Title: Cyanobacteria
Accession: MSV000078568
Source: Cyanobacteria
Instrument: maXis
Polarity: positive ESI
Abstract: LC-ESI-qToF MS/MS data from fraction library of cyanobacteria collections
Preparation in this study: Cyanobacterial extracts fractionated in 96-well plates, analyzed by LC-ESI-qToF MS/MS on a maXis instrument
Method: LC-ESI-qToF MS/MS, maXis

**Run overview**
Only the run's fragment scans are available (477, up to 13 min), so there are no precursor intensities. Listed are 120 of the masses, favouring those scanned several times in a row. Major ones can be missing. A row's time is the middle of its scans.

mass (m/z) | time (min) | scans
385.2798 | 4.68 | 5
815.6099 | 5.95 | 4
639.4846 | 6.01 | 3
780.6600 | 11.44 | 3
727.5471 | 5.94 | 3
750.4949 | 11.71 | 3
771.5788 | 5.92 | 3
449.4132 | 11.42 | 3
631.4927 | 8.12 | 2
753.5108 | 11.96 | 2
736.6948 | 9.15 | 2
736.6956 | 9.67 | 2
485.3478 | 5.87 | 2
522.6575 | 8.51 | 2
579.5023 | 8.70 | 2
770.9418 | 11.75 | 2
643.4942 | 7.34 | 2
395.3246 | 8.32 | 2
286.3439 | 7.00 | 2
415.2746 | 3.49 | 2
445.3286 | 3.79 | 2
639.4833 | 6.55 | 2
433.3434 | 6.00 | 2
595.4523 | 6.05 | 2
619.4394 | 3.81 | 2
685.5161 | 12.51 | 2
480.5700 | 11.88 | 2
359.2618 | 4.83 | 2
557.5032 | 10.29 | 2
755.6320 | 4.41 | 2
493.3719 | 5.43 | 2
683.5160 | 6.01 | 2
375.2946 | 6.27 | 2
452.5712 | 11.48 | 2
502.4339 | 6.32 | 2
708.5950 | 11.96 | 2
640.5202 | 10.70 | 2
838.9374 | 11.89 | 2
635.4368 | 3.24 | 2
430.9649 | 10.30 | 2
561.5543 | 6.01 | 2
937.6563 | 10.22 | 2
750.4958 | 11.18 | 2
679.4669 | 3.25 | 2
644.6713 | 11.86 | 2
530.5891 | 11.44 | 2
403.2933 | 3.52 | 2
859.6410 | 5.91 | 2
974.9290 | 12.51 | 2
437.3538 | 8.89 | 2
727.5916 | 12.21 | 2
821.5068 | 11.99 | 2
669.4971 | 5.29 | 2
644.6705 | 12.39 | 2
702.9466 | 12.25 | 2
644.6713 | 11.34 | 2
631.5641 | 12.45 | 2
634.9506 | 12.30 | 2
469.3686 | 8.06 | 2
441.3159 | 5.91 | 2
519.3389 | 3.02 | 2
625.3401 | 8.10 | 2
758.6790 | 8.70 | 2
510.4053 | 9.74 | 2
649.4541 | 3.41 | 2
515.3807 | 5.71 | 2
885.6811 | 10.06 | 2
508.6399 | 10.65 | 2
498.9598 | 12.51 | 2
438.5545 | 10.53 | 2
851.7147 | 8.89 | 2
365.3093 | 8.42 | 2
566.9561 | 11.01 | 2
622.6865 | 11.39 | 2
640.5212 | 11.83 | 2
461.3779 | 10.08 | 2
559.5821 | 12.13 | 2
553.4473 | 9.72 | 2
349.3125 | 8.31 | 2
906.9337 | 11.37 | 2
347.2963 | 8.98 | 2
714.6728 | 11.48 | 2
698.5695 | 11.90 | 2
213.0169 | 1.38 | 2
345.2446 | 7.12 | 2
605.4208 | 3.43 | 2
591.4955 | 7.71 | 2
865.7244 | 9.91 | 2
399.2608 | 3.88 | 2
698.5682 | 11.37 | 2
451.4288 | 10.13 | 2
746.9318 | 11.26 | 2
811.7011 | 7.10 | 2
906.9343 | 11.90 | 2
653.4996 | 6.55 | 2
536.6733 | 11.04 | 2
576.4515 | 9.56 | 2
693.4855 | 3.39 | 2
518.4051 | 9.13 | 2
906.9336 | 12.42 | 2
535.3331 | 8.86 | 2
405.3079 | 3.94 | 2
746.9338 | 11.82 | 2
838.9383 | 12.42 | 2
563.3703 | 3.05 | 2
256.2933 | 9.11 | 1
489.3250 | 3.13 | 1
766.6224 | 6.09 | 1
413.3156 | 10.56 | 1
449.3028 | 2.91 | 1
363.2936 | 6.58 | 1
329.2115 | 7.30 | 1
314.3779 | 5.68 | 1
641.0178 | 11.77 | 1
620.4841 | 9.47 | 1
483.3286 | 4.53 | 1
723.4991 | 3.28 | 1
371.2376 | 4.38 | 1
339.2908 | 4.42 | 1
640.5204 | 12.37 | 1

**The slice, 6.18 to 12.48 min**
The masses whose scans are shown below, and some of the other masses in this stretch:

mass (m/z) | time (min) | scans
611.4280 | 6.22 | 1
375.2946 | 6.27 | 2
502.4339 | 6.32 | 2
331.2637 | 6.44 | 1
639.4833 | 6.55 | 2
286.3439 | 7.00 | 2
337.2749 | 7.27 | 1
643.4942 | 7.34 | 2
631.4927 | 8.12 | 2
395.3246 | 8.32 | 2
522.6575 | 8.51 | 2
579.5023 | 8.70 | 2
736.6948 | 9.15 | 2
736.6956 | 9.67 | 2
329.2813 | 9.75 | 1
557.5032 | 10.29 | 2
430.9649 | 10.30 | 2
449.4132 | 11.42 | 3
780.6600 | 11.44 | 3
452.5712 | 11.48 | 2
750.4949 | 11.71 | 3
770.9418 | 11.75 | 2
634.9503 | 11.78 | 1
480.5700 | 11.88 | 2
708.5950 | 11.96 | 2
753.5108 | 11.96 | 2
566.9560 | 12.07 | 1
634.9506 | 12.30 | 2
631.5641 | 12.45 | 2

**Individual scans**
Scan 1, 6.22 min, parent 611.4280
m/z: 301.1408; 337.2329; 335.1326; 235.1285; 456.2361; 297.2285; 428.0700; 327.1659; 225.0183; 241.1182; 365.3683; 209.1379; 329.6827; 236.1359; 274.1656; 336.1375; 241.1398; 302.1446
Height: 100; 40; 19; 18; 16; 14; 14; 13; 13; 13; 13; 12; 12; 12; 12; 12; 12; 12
Tentative composition C36H60NaO6+. Another ion of the same compound would help confirm this. Confidence 0.71.
Peaks:
  337.2329 = C18H34NaO4+
  241.1398 = C11H22NaO4+
  241.1182 = C14H18NaO2+
  235.1285 = C12H20NaO3+
  209.1379 = C9H21O5+

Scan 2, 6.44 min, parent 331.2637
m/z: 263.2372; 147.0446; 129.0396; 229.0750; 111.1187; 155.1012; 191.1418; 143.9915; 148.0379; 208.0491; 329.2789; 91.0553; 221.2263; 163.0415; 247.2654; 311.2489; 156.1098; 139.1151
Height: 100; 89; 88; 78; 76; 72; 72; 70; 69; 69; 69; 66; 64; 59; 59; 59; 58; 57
Tentative composition C22H35O2+.

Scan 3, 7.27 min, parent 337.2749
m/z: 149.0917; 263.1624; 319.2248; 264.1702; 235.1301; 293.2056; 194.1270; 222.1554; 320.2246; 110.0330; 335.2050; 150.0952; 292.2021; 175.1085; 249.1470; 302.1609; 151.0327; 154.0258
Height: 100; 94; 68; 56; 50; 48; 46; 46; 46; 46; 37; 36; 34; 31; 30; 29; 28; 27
Tentative composition C21H37O3+. A better scan would help confirm this. Much of the strong signal is not assigned to this ion.

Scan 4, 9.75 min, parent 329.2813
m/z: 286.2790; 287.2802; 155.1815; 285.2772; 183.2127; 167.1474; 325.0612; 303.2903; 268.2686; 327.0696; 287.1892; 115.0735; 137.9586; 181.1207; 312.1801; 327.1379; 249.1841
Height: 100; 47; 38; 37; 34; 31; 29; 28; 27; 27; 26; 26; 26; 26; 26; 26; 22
Tentative composition C21H38NaO+. Another ion of the same compound would help confirm this.

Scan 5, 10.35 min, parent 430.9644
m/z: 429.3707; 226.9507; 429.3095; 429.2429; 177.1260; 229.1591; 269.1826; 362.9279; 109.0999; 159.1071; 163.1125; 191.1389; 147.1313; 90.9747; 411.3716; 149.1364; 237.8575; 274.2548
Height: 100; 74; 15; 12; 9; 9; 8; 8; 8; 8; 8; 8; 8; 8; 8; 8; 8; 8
Reads as inorganic or metal-containing ion. A better scan would help confirm this. Confidence 0.59.

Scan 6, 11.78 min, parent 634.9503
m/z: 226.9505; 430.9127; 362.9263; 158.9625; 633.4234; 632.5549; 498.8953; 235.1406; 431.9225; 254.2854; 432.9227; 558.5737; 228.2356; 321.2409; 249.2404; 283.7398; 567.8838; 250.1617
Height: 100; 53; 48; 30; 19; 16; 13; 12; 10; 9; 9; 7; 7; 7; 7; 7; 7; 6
Reads as inorganic or metal-containing ion. A better scan would help confirm this. Confidence 0.75.

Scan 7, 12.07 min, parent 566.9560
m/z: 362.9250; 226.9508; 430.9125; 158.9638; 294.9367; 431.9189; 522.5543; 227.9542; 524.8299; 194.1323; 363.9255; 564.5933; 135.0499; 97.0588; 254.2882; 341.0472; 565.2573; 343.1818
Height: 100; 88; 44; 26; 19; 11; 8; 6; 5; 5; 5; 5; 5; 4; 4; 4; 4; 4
Reads as inorganic or metal-containing ion. Confidence 0.80.

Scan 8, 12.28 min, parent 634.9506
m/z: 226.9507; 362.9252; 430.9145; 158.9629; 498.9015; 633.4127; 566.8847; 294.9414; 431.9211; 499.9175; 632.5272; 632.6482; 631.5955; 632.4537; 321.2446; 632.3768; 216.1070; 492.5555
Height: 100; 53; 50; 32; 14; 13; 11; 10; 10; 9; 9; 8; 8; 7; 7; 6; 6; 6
Reads as inorganic or metal-containing ion. Confidence 0.80.

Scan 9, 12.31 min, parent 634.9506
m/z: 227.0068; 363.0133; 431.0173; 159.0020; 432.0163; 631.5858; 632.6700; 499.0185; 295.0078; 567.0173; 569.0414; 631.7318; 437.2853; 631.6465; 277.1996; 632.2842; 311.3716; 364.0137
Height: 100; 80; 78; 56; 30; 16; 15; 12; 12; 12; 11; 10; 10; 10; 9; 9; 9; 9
Reads as inorganic or metal-containing ion. A better scan would help confirm this. Confidence 0.78.

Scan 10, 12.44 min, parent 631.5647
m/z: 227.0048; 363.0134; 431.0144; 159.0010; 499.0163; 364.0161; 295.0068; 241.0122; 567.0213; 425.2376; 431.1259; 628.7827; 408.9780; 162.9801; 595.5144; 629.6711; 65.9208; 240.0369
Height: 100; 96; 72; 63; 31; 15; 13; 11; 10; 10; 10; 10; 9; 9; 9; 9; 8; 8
Tentative composition C41H75O4+. Much of the strong signal is not assigned to this ion.

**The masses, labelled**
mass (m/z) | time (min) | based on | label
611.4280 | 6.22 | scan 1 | tentatively C36H60NaO6+
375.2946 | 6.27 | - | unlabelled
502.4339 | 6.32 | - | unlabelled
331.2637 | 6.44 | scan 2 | tentatively C22H35O2+
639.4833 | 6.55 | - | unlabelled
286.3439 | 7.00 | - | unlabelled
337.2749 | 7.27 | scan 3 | tentatively C21H37O3+ (the spectrum may be mixed)
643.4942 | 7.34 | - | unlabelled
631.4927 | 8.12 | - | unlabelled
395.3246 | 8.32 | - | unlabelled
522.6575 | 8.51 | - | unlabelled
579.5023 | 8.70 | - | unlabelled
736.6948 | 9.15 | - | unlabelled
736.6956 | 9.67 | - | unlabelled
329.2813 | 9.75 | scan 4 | tentatively C21H38NaO+
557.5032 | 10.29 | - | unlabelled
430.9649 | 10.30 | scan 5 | probably an inorganic or metal-containing ion
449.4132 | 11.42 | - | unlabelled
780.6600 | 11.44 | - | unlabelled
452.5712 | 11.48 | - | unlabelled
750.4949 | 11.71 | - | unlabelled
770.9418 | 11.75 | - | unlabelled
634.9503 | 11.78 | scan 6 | probably an inorganic or metal-containing ion
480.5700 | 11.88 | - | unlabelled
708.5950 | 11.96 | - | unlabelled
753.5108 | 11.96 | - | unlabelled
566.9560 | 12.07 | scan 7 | probably an inorganic or metal-containing ion
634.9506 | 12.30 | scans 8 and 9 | probably an inorganic or metal-containing ion
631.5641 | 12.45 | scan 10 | tentatively C41H75O4+ (the spectrum may be mixed)